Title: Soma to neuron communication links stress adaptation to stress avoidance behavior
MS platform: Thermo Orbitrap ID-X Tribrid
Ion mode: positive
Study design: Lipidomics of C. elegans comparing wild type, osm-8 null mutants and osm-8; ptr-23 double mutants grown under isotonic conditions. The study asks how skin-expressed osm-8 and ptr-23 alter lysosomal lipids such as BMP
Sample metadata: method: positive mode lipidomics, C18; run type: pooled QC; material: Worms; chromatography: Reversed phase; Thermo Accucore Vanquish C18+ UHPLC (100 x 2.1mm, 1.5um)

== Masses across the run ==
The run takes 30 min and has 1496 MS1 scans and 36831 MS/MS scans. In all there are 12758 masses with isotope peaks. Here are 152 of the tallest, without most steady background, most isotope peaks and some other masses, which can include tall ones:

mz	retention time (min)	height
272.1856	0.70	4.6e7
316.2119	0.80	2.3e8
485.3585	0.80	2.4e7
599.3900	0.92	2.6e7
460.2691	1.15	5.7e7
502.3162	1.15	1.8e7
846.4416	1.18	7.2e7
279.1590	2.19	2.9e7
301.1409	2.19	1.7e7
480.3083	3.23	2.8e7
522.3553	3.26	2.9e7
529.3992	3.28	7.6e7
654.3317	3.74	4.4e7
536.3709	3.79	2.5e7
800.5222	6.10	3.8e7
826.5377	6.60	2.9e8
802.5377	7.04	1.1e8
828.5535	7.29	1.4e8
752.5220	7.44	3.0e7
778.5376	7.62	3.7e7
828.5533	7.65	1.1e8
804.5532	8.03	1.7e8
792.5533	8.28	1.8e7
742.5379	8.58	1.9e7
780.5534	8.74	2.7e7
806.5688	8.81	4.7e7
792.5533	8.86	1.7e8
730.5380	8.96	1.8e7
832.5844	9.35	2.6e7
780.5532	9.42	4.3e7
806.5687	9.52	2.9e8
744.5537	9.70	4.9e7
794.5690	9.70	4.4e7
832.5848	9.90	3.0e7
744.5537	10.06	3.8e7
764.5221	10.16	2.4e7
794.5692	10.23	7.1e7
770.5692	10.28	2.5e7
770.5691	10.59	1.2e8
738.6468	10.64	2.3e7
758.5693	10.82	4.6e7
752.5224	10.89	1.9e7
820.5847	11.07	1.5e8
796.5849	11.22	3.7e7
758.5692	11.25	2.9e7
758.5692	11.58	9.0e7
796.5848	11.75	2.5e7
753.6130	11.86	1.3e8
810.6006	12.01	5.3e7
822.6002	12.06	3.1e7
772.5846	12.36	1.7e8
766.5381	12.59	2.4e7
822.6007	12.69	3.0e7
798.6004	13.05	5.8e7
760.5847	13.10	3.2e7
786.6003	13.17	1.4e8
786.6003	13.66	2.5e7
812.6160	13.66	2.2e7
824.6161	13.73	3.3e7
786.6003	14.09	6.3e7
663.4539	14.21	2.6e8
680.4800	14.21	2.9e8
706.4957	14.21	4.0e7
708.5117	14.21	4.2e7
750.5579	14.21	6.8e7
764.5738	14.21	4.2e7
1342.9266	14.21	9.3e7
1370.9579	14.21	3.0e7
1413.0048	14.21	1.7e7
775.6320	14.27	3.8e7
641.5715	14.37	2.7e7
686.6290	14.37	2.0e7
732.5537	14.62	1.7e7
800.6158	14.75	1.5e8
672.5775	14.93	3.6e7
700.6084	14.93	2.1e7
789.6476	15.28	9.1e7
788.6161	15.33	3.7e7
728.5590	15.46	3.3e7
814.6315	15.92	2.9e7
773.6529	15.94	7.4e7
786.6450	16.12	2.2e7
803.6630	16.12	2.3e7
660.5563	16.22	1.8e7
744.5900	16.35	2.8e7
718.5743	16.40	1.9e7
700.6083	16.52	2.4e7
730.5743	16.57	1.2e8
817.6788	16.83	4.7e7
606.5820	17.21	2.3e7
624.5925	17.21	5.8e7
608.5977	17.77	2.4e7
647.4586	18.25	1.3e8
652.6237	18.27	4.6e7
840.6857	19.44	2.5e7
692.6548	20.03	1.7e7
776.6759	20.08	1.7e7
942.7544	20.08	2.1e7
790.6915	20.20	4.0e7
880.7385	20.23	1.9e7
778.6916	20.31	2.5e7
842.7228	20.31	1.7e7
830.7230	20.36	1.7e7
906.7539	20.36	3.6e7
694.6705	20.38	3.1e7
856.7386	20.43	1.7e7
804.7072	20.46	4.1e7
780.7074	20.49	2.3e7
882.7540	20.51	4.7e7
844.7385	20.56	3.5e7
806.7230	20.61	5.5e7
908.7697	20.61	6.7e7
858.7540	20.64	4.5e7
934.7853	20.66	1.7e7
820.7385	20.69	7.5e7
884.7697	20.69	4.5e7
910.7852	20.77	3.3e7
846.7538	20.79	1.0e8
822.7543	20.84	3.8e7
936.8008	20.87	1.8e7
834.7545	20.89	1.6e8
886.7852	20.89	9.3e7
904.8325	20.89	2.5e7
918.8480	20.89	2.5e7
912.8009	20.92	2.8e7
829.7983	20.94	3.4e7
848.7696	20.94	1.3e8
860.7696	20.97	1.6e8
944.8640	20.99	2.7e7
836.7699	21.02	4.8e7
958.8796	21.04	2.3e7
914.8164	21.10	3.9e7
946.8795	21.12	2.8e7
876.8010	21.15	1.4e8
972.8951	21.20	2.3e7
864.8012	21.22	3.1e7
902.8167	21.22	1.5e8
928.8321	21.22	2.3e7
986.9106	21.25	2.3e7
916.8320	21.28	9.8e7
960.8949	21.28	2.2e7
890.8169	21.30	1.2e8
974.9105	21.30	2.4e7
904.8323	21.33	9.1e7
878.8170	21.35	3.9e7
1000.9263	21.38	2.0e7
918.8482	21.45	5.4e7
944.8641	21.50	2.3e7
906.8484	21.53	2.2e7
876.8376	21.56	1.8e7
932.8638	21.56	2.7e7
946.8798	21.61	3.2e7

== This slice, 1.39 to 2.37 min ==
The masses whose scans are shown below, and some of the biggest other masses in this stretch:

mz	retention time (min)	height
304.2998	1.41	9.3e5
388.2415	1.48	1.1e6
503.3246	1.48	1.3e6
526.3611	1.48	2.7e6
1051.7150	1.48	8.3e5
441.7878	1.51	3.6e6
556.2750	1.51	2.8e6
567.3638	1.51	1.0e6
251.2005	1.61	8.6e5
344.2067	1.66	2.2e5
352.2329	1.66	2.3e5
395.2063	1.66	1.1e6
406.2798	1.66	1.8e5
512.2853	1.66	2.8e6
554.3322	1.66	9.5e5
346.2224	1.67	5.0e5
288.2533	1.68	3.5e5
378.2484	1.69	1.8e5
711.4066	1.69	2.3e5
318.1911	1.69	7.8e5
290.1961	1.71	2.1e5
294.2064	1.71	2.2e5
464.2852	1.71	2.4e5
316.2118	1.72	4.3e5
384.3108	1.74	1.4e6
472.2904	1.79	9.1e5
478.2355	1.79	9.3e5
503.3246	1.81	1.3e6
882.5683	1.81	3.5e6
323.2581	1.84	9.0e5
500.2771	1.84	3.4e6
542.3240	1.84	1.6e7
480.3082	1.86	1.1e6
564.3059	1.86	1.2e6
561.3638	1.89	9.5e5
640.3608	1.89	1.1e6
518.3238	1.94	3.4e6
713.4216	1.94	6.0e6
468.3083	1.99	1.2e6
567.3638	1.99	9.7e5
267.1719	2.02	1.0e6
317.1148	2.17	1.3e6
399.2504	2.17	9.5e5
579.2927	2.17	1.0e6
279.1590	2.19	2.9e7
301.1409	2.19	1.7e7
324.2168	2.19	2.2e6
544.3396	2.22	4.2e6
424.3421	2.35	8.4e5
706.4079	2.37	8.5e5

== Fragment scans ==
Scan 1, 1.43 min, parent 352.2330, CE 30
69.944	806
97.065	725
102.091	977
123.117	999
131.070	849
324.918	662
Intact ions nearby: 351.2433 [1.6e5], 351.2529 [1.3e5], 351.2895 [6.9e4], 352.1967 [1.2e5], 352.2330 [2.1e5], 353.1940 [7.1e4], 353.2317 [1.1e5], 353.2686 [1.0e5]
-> Ion formula C16H34NO7+; adduct and structure open. Another ion of the same compound would help confirm this.
Fragment ions: m/z 97.065 C6H9O+ | m/z 102.091 C5H12NO+ | m/z 123.117 C9H15+ | m/z 131.070 C6H11O3+

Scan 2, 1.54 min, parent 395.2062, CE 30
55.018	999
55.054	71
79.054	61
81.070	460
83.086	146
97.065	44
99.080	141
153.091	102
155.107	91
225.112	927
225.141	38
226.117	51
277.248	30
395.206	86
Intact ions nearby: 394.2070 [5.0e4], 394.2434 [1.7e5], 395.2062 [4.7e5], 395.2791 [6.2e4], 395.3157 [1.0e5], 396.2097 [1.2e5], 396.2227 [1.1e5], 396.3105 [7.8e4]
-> Tentative composition C21H31O7+.
Fragment ions: m/z 55.018 C3H3O+ | m/z 55.054 C4H7+ | m/z 79.054 C6H7+ | m/z 81.070 C6H9+ | m/z 83.086 C6H11+ | m/z 97.065 C6H9O+ | m/z 99.080 C6H11O+ | m/z 153.091 C9H13O2+ | m/z 155.107 C9H15O2+ | m/z 225.112 C12H17O4+ | m/z 395.206 C21H31O7+ precursor

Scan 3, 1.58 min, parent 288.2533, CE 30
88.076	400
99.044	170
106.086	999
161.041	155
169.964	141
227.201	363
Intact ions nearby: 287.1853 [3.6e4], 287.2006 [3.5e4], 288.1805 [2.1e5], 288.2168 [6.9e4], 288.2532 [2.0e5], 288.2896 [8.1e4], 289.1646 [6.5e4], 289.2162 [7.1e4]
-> Lauryl diethanolamide, CCCCCCCCCCCC(=O)N(CCO)CCO or a close isomer (C16H33NO3, [M+H]+). Class: Fatty Acyls.
Fragment ions: m/z 88.076 C4H10NO+ | m/z 99.044 C5H7O2+ | m/z 106.086 C4H12NO2+ | m/z 227.201 C14H27O2+ loss of C2H7NO
Candidates for C16H33NO3 [M+H]+, with the chance of each: Lauryl diethanolamide, CCCCCCCCCCCC(=O)N(CCO)CCO 0.16 | not listed 0.84

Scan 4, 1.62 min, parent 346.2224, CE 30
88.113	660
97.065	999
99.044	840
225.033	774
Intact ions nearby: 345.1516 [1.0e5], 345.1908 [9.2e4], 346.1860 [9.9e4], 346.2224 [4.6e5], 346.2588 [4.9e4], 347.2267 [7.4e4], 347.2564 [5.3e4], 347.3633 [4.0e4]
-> Ion formula C17H32NO6+; adduct and structure open.
Fragment ions: m/z 88.113 C5H14N+ | m/z 97.065 C6H9O+ | m/z 99.044 C5H7O2+

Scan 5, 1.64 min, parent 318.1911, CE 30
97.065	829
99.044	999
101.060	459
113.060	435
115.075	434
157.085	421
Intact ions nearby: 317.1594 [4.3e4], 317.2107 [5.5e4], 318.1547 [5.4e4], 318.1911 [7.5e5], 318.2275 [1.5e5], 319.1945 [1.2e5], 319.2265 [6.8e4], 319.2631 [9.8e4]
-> C15H28NO6+; most likely C15H24O6 as [M+NH4]+. No structure assigned.
Fragment ions: m/z 97.065 C6H9O+ | m/z 99.044 C5H7O2+ | m/z 101.060 C5H9O2+ | m/z 113.060 C6H9O2+ | m/z 115.075 C6H11O2+ | m/z 157.085 C8H13O3+

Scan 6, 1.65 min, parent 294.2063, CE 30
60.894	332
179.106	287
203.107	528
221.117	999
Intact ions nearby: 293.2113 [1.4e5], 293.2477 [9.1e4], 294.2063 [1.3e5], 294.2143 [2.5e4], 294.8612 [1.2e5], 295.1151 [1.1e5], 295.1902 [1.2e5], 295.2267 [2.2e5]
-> Ion formula C17H28NO3+; adduct and structure open.
Fragment ions: m/z 179.106 C11H15O2+ | m/z 221.117 C13H17O3+ loss of C4H11N

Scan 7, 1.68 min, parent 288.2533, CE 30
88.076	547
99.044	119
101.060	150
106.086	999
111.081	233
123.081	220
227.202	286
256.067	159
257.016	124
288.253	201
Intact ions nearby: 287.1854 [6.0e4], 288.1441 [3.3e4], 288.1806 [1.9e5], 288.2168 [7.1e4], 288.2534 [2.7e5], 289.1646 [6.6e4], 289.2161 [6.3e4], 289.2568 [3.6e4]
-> Lauryl diethanolamide, CCCCCCCCCCCC(=O)N(CCO)CCO or a close isomer (C16H33NO3, [M+H]+).
Fragment ions: m/z 88.076 C4H10NO+ | m/z 99.044 C5H7O2+ | m/z 101.060 C5H9O2+ | m/z 106.086 C4H12NO2+ | m/z 111.081 C7H11O+ | m/z 123.081 C8H11O+ | m/z 288.253 C16H34NO3+ precursor
Candidates for C16H33NO3 [M+H]+, with the chance of each: Lauryl diethanolamide, CCCCCCCCCCCC(=O)N(CCO)CCO 0.15 | not listed 0.85

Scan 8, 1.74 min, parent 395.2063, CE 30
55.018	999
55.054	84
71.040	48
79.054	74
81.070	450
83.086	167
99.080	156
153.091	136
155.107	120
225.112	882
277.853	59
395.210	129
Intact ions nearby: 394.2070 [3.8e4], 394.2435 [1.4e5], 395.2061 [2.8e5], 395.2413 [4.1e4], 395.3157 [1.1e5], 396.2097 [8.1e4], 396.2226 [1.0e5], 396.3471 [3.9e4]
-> Tentative composition C21H31O7+.
Fragment ions: m/z 55.018 C3H3O+ | m/z 55.054 C4H7+ | m/z 79.054 C6H7+ | m/z 81.070 C6H9+ | m/z 83.086 C6H11+ | m/z 99.080 C6H11O+ | m/z 153.091 C9H13O2+ | m/z 155.107 C9H15O2+ | m/z 225.112 C12H17O4+ | m/z 395.210 C21H31O7+ precursor

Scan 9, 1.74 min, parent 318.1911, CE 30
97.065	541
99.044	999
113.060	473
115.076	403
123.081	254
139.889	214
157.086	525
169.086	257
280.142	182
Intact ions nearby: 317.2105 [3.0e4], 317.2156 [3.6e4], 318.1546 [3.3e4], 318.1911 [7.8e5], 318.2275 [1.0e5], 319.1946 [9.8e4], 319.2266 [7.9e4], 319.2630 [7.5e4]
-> C15H28NO6+; most likely C15H24O6 as [M+NH4]+. No structure assigned.
Fragment ions: m/z 97.065 C6H9O+ | m/z 99.044 C5H7O2+ | m/z 113.060 C6H9O2+ | m/z 115.076 C6H11O2+ | m/z 157.086 C8H13O3+ | m/z 169.086 C9H13O3+

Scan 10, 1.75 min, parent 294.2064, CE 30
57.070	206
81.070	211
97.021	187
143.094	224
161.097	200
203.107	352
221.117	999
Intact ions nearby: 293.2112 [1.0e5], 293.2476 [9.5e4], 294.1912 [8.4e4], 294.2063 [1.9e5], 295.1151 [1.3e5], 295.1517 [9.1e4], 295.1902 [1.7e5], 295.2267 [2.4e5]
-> Ion formula C17H28NO3+; adduct and structure open.
Fragment ions: m/z 57.070 C4H9+ | m/z 81.070 C6H9+ | m/z 161.097 C11H13O+ | m/z 221.117 C13H17O3+ loss of C4H11N

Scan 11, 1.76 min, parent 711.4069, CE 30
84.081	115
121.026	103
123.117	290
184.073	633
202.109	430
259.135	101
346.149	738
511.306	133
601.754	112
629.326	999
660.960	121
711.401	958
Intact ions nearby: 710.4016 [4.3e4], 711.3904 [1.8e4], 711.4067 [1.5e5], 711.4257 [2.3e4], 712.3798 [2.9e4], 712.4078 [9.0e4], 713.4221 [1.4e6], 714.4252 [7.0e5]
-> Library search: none. No confident formula. Low-mass fragments fit 123.117 C9H15+, 84.081 C5H10N+.

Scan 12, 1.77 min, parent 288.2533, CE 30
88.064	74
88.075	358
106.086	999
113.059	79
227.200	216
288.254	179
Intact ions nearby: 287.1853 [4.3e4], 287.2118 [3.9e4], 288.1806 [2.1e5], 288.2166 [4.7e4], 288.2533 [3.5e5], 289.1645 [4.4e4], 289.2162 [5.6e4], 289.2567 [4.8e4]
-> Lauryl diethanolamide, CCCCCCCCCCCC(=O)N(CCO)CCO or a close isomer (C16H33NO3, [M+H]+). Class: Fatty Acyls.
Fragment ions: m/z 88.075 C4H10NO+ | m/z 106.086 C4H12NO2+ | m/z 113.059 C6H9O2+ | m/z 227.200 C14H27O2+ loss of C2H7NO | m/z 288.254 C16H34NO3+ precursor
Candidates for C16H33NO3 [M+H]+, with the chance of each: Lauryl diethanolamide, CCCCCCCCCCCC(=O)N(CCO)CCO 0.16 | not listed 0.84

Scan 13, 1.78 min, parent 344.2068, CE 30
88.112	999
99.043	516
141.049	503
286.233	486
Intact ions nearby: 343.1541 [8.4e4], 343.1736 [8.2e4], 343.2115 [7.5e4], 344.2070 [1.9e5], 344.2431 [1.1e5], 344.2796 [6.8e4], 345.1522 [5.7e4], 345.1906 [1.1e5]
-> Tentative composition C17H30NO6+. Another ion of the same compound would help confirm this. The spectrum may be mixed.
Fragment ions: m/z 88.112 C5H14N+ | m/z 99.043 C5H7O2+

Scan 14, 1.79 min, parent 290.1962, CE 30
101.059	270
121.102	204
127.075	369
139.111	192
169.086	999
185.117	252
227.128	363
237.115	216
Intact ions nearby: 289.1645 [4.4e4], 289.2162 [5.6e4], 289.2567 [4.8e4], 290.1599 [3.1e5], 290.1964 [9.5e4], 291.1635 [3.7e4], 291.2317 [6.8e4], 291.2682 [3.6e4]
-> Tentative composition C14H28NO5+. The spectrum may be mixed.
Fragment ions: m/z 101.059 C5H9O2+ | m/z 121.102 C9H13+ | m/z 127.075 C7H11O2+ | m/z 139.111 C9H15O+ | m/z 185.117 C10H17O3+ | m/z 227.128 C12H19O4+

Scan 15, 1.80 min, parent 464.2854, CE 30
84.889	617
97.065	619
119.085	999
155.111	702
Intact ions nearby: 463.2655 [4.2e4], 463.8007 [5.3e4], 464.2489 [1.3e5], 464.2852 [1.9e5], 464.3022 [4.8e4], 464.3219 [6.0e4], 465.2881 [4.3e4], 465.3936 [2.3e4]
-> Tentative composition C22H42NO9+. Another ion of the same compound would help confirm this. The spectrum may be mixed.
Fragment ions: m/z 97.065 C6H9O+ | m/z 119.085 C9H11+

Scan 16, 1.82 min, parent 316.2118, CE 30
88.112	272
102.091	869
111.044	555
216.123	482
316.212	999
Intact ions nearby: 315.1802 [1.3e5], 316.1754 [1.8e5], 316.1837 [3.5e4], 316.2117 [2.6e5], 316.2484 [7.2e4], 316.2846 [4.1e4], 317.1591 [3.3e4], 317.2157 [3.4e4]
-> Ion formula C16H30NO5+; adduct and structure open.
Fragment ions: m/z 88.112 C5H14N+ | m/z 102.091 C5H12NO+ | m/z 111.044 C6H7O2+ | m/z 216.123 C10H18NO4+ | m/z 316.212 C16H30NO5+ precursor
Candidates for C16H29NO5 [M+H]+, with the chance of each: COC(=O)CCC(=O)OCCN1C(C)(C)CC(O)CC1(C)C 0.18 | not listed 0.82

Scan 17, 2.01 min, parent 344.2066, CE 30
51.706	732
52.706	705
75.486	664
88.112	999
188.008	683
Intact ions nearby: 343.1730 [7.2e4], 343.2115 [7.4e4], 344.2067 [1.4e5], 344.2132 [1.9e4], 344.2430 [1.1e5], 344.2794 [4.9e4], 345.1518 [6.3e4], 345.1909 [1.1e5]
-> Tentative composition C17H30NO6+. Another ion of the same compound would help confirm this. Much of the strong signal is not assigned to this ion. The spectrum may be mixed.

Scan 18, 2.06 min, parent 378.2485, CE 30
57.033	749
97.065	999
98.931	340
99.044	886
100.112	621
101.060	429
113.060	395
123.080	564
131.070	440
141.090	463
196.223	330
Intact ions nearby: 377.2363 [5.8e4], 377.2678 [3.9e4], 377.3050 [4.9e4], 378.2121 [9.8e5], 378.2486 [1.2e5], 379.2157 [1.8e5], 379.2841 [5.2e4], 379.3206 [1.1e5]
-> Ion formula C18H36NO7+; adduct and structure open.
Fragment ions: m/z 57.033 C3H5O+ | m/z 97.065 C6H9O+ | m/z 99.044 C5H7O2+ | m/z 101.060 C5H9O2+ | m/z 113.060 C6H9O2+ | m/z 123.080 C8H11O+ | m/z 131.070 C6H11O3+ | m/z 141.090 C8H13O2+

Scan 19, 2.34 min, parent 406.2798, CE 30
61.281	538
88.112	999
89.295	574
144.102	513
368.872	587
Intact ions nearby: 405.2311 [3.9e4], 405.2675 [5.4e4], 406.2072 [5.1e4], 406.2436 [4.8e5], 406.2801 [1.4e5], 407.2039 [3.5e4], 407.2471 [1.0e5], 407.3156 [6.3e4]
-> Tentative composition C20H40NO7+. A better scan would help confirm this. Much of the strong signal is not assigned to this ion. The spectrum may be mixed.

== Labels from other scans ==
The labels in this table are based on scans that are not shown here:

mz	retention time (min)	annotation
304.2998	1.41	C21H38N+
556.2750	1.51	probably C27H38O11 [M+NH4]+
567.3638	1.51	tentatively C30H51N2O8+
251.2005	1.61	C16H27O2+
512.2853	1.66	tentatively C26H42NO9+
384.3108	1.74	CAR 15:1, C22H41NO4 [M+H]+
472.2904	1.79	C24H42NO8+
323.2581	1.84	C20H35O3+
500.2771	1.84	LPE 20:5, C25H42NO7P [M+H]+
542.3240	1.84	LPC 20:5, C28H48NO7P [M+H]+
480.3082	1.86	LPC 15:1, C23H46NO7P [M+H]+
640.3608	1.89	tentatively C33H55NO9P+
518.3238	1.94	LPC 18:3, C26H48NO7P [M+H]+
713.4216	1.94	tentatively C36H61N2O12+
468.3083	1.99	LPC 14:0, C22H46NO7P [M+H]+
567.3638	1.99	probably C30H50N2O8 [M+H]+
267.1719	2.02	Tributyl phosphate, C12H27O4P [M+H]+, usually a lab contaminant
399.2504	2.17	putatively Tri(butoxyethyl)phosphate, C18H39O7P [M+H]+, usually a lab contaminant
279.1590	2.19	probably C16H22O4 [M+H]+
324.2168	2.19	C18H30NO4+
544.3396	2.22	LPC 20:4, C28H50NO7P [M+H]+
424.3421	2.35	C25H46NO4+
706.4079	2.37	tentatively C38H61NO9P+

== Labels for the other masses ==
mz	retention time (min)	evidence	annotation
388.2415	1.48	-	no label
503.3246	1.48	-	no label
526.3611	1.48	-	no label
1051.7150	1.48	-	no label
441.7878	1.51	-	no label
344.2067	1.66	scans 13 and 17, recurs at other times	tentatively C17H30NO6+ (the spectrum may be mixed) (perhaps background, or a peak's tail)
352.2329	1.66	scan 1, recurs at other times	probably C16H34NO7+ (perhaps background, or a peak's tail)
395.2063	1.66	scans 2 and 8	tentatively C21H31O7+
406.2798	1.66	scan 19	tentatively C20H40NO7+ (the spectrum may be mixed)
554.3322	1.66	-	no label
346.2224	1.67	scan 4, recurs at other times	C17H32NO6+ (perhaps background, or a peak's tail)
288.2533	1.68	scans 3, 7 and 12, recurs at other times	Lauryl diethanolamide or an isomer, C16H33NO3 [M+H]+, usually a lab contaminant (perhaps background, or a peak's tail)
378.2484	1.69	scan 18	C18H36NO7+
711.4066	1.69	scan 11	no label
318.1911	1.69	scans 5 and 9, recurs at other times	probably C15H24O6 [M+NH4]+ (perhaps background, or a peak's tail)
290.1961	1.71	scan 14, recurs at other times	tentatively C14H28NO5+ (the spectrum may be mixed) (perhaps background, or a peak's tail)
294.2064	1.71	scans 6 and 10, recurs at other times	C17H28NO3+ (perhaps background, or a peak's tail)
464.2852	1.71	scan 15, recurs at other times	tentatively C22H42NO9+ (the spectrum may be mixed) (perhaps background, or a peak's tail)
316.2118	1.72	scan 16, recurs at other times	C16H30NO5+ (perhaps background, or a peak's tail)
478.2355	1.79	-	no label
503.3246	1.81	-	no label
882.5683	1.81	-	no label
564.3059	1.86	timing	probably [M+Na]+ of the molecule that gives 542.3240 (LPC 20:5)
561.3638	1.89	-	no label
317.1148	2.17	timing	probably [M+K]+ of the molecule that gives 279.1590 (C16H22O4)
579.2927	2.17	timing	probably [2M+Na]+ of the molecule that gives 279.1590 (C16H22O4)
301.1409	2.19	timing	probably [M+Na]+ of the molecule that gives 279.1590 (C16H22O4)

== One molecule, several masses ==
- At 1.84 min, 2 masses probably come from one molecule, LPC 20:5 (C28H48NO7P): 542.3240 [M+H]+ and 564.3059 [M+Na]+.
- At 2.19 min, 4 masses probably come from one molecule, C16H22O4: 279.1590 [M+H]+, 301.1409 [M+Na]+, 317.1148 [M+K]+ and 579.2927 [2M+Na]+.